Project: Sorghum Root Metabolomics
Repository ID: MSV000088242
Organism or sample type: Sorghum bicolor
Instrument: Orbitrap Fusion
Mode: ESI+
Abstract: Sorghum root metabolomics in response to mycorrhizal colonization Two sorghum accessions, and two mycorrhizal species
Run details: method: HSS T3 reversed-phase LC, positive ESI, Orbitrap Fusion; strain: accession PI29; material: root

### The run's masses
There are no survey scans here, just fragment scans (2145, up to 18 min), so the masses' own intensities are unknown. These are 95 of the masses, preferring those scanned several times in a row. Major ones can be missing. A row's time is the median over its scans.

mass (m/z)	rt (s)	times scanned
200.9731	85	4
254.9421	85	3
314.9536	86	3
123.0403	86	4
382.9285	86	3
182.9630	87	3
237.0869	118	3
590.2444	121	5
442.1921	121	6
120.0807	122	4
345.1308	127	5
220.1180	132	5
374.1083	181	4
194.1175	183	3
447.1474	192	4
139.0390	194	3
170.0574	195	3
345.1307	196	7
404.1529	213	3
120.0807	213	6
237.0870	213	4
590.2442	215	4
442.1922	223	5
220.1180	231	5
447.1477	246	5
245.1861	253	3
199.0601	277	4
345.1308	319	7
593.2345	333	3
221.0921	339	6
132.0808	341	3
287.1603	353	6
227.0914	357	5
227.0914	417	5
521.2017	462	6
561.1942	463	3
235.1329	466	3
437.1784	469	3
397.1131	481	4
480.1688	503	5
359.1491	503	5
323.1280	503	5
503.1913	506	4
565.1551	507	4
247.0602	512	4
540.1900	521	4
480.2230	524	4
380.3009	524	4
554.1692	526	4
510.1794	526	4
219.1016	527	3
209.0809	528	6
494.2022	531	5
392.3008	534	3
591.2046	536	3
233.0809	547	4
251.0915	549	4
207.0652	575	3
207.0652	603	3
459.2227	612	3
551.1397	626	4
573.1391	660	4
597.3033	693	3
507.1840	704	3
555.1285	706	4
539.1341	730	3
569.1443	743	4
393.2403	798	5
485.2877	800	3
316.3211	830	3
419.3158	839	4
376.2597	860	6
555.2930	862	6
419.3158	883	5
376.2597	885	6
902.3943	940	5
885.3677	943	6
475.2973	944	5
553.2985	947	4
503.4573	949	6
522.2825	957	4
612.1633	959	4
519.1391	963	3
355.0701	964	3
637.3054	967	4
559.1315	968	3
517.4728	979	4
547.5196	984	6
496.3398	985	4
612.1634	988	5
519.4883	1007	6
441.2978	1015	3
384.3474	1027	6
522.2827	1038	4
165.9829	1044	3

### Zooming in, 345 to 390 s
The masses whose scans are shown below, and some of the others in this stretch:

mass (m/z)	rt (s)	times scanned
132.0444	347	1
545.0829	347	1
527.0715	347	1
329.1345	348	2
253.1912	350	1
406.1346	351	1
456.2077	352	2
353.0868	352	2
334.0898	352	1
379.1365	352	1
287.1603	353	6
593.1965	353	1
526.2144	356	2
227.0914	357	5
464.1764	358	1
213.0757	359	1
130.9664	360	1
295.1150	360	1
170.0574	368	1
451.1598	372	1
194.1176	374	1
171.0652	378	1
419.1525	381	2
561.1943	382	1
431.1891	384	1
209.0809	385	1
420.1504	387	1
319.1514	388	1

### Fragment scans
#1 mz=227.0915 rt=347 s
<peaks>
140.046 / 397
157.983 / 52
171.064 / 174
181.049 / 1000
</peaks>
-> [M+H]+ of C11H14O5; a weak lead is COc1cc(C(=O)CCO)cc(OC)c1O or something close to it. Class: Organooxygen compounds.
Possible structures for C11H14O5 [M+H]+ (probability): 0.30 COc1cc(C(=O)CCO)cc(OC)c1O; 0.04 3-hydroxy-1-(3-hydroxy-4,5-dimethoxyphenyl)propan-1-one, COc1cc(C(=O)CCO)cc(O)c1OC; 0.66 not listed
Peaks: m/z 140.046 C7H8O3+•; m/z 171.064 C8H11O4+ (C3H4O lost); m/z 181.049 C9H9O4+ (C2H6O lost)

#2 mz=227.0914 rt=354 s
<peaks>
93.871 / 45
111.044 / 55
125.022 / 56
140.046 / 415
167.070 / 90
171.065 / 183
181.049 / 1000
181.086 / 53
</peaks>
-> [M+H]+ of C11H14O5; a weak lead is COc1cc(C(=O)CCO)cc(OC)c1O or something close to it. Class: Organooxygen compounds.
Possible structures for C11H14O5 [M+H]+ (probability): 0.30 COc1cc(C(=O)CCO)cc(OC)c1O; 0.04 3-hydroxy-1-(3-hydroxy-4,5-dimethoxyphenyl)propan-1-one, COc1cc(C(=O)CCO)cc(O)c1OC; 0.66 not listed
Peaks: m/z 111.044 C6H7O2+; m/z 125.022 C6H5O3+; m/z 140.046 C7H8O3+•; m/z 167.070 C9H11O3+ (C2H4O2 lost); m/z 171.065 C8H11O4+ (C3H4O lost); m/z 181.049 C9H9O4+ (C2H6O lost); m/z 181.086 C10H13O3+ (CH2O2 lost)

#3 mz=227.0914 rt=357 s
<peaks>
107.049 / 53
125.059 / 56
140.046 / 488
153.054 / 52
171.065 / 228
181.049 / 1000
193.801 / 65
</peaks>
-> [M+H]+ of C11H14O5; a weak lead is COc1cc(C(=O)CCO)cc(OC)c1O or something close to it.
Possible structures for C11H14O5 [M+H]+ (probability): 0.30 COc1cc(C(=O)CCO)cc(OC)c1O; 0.04 3-hydroxy-1-(3-hydroxy-4,5-dimethoxyphenyl)propan-1-one, COc1cc(C(=O)CCO)cc(O)c1OC; 0.66 not listed
Peaks: m/z 107.049 C7H7O+; m/z 125.059 C7H9O2+; m/z 140.046 C7H8O3+•; m/z 153.054 C8H9O3+ (C3H6O2 lost); m/z 171.065 C8H11O4+ (C3H4O lost); m/z 181.049 C9H9O4+ (C2H6O lost)

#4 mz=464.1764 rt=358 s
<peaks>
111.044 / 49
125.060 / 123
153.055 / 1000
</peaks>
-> Ion C19H30NO12+, likely [M+NH4]+ of C19H26O12; structure open.
Possible structures for C19H26O12 [M+NH4]+ (probability): 0.15 COc1cc(C=O)ccc1OC1OC(COC2OCC(O)C(O)C2O)C(O)C(O)C1O (in silico); 0.06 Bretschneideroside a, COc1cc(C=O)ccc1OC1OC(COC2OCC(O)(CO)C2O)C(O)C(O)C1O; 0.79 not listed
Peaks: m/z 111.044 C6H7O2+; m/z 125.060 C7H9O2+; m/z 153.055 C8H9O3+

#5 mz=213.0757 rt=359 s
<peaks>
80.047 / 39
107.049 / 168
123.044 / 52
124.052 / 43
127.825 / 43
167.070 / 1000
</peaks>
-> Ion C10H13O5+, likely [M+H]+ of C10H12O5; structure open. Class: Phenols.
Possible structures for C10H12O5 [M+H]+ (probability): 0.46 COc1cc(CC(=O)O)cc(OC)c1O; 0.54 not listed
Peaks: m/z 107.049 C7H7O+; m/z 123.044 C7H7O2+ (C3H6O3 lost); m/z 167.070 C9H11O3+ (CH2O2 lost)

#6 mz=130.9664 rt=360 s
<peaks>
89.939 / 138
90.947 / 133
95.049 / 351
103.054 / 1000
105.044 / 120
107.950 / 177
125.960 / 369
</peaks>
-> Likely iron adduct ion: FeC2H5NO2+.

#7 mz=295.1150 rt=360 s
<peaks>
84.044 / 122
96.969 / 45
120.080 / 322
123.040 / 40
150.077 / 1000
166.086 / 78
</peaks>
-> Tentative formulas, best first: C11H15N6O4+, score 0.63. If right, neutral C11H14N6O4, [M+H]+. If C11H15N6O4+: assigned product ions: 150.077 C6H8N5+, 123.040 C2H7N2O4+, 120.080 C8H10N+, 84.044 C4H6NO+. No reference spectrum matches.

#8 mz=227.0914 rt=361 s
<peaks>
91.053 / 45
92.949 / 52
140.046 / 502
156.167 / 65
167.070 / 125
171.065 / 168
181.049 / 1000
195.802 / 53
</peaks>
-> [M+H]+ of C11H14O5; a weak lead is COc1cc(C(=O)CCO)cc(OC)c1O or something close to it. Class: Organooxygen compounds.
Possible structures for C11H14O5 [M+H]+ (probability): 0.30 COc1cc(C(=O)CCO)cc(OC)c1O; 0.04 3-hydroxy-1-(3-hydroxy-4,5-dimethoxyphenyl)propan-1-one, COc1cc(C(=O)CCO)cc(O)c1OC; 0.66 not listed
Peaks: m/z 91.053 C7H7+; m/z 140.046 C7H8O3+•; m/z 167.070 C9H11O3+ (C2H4O2 lost); m/z 171.065 C8H11O4+ (C3H4O lost); m/z 181.049 C9H9O4+ (C2H6O lost)

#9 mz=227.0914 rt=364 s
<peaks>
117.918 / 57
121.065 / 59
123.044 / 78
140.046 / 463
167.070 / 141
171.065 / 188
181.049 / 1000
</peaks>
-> [M+H]+ of C11H14O5; a weak lead is COc1cc(C(=O)CCO)cc(OC)c1O or something close to it. Class: Organooxygen compounds.
Possible structures for C11H14O5 [M+H]+ (probability): 0.30 COc1cc(C(=O)CCO)cc(OC)c1O; 0.04 3-hydroxy-1-(3-hydroxy-4,5-dimethoxyphenyl)propan-1-one, COc1cc(C(=O)CCO)cc(O)c1OC; 0.66 not listed
Peaks: m/z 121.065 C8H9O+; m/z 123.044 C7H7O2+; m/z 140.046 C7H8O3+•; m/z 167.070 C9H11O3+ (C2H4O2 lost); m/z 171.065 C8H11O4+ (C3H4O lost); m/z 181.049 C9H9O4+ (C2H6O lost)

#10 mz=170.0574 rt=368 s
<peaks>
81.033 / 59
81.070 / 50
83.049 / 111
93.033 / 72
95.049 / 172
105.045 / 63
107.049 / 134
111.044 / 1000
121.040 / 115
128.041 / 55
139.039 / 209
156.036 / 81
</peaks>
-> By mass alone: 139.039 C7H7O3+, 111.044 C6H7O2+, 107.049 C7H7O+, 95.049 C6H7O+, 93.033 C6H5O+, 81.033 C5H5O+. Tentative formulas, best first: C4H13NO4P+, score 0.12. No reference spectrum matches.

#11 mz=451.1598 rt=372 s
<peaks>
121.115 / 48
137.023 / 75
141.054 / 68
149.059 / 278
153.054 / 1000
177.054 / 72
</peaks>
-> Composition C22H27O10+; not identified further. Class: Flavonoids.
Peaks: m/z 137.023 C7H5O3+; m/z 141.054 C7H9O3+; m/z 149.059 C9H9O2+; m/z 153.054 C8H9O3+; m/z 177.054 C10H9O3+

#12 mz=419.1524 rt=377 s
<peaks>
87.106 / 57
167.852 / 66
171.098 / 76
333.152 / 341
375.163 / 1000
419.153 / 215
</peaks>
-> Ion C16H28NaO11+, likely [M+Na]+ of C16H28O11; structure open.

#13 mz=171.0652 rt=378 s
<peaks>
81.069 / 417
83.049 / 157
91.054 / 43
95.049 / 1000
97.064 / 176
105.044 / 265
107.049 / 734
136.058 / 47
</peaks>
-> Ion C8H11O4+, likely [M+H]+ of C8H10O4; structure open.
Possible structures for C8H10O4 [M+H]+ (probability): 0.07 1,6-dihydroxy-5-methylcyclohexa-2,4-dienecarboxylic acid, CC1=CC=CC(O)(C(=O)O)C1O; 0.04 5,6-dihydroxy-3a,4,5,6-tetrahydro-3H-2-benzofuran-1-one, O=C1OCC2CC(O)C(O)C=C12; 0.03 5-hydroxy-4,10-dioxatricyclo[5.2.1.02,6]decan-3-one, O=C1OC(O)C2C3CCC(O3)C12; 0.86 not listed
Peaks: m/z 81.069 C6H9+ (C2H2O4 lost); m/z 83.049 C5H7O+ (C3H4O3 lost); m/z 91.054 C7H7+ (CH4O4 lost); m/z 95.049 C6H7O+ (C2H4O3 lost); m/z 97.064 C6H9O+ (C2H2O3 lost); m/z 107.049 C7H7O+ (CH2O2 + H2O lost)

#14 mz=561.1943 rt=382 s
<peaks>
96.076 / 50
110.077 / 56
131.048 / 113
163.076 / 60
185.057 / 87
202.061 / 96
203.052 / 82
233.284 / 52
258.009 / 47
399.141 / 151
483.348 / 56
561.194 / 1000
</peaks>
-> Best ion formula, uncertain: C26H34NaO12+.
Possible structures for C26H34O12 [M+Na]+ (probability): 0.12 Diosbulbinoside F, COC(=O)C1CC(O)CC2C1=C(OC1OC(CO)C(O)C(O)C1O)CC1C(=O)OC(c3ccoc3)CC12C; 0.88 not listed
Peaks: m/z 131.048 C9H7O+; m/z 185.057 C10H10NaO2+; m/z 203.052 C6H12NaO6+; m/z 399.141 C20H24NaO7+; m/z 561.194 precursor

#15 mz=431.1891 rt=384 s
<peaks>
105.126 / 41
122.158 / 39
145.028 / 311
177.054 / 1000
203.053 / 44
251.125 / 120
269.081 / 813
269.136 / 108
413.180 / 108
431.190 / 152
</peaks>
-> Best ion formula, uncertain: C18H32NaO10+.
Peaks: m/z 145.028 C9H5O2+; m/z 177.054 C10H9O3+; m/z 251.125 C12H20NaO4+; m/z 269.136 C12H22NaO5+; m/z 431.190 precursor

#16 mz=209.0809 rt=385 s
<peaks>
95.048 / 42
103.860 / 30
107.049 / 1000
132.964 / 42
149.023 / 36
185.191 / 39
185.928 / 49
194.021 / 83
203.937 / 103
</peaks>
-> Composition C11H13O4+; not identified further. This scan alone may not settle the call.
Peaks: m/z 95.048 C6H7O+; m/z 107.049 C7H7O+

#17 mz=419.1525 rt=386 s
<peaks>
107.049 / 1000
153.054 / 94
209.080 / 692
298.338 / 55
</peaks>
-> Ion C16H28NaO11+, likely [M+Na]+ of C16H28O11; structure open. This scan alone may not settle the call.
Peaks: m/z 107.049 C7H7O+; m/z 153.054 C8H9O3+; m/z 209.080 C11H13O4+

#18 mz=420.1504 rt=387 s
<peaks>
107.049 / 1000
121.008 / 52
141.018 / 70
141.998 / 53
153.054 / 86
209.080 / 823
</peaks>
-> Ion C17H26NO11+, likely [M+NH4]+ of C17H22O11; structure open. Class: Organooxygen compounds.
Peaks: m/z 107.049 C7H7O+; m/z 141.018 C6H5O4+; m/z 153.054 C8H9O3+; m/z 209.080 C11H13O4+

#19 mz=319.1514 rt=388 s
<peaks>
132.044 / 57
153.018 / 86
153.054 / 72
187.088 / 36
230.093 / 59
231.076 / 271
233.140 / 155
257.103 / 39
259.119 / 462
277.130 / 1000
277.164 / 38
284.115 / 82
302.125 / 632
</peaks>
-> Best ion formula, uncertain: C14H19N6O3+.

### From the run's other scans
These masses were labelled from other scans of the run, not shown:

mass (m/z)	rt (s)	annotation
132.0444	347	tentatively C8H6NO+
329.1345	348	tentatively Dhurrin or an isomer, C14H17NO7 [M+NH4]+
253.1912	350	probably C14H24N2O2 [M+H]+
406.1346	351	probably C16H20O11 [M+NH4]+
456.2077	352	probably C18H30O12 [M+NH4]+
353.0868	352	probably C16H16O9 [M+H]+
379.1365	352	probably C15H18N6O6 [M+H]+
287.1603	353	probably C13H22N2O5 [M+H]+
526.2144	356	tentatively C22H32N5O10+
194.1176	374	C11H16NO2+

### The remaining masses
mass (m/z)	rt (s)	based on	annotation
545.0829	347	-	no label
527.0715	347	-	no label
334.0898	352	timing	probably [M+Na]+ of the molecule that gives 329.1345 (tentatively Dhurrin or an isomer)
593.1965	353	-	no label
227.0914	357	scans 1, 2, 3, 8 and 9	tentatively COc1cc(C(=O)CCO)cc(OC)c1O or an isomer, C11H14O5 [M+H]+
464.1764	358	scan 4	probably C19H26O12 [M+NH4]+
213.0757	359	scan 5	probably C10H12O5 [M+H]+
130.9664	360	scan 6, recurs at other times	probably an iron adduct ion (perhaps background, or a peak's tail)
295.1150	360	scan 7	no label
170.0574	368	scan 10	no label
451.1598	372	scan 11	C22H27O10+
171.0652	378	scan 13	probably C8H10O4 [M+H]+
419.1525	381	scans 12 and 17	probably C16H28O11 [M+Na]+
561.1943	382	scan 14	tentatively C26H34NaO12+
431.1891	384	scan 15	tentatively C18H32NaO10+
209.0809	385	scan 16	probably C11H13O4+
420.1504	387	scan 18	probably C17H22O11 [M+NH4]+
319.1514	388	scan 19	tentatively C14H19N6O3+

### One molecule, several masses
- At 348 s, 2 masses probably come from one molecule, tentatively Dhurrin or an isomer (C14H17NO7): 329.1345 [M+NH4]+ and 334.0898 [M+Na]+.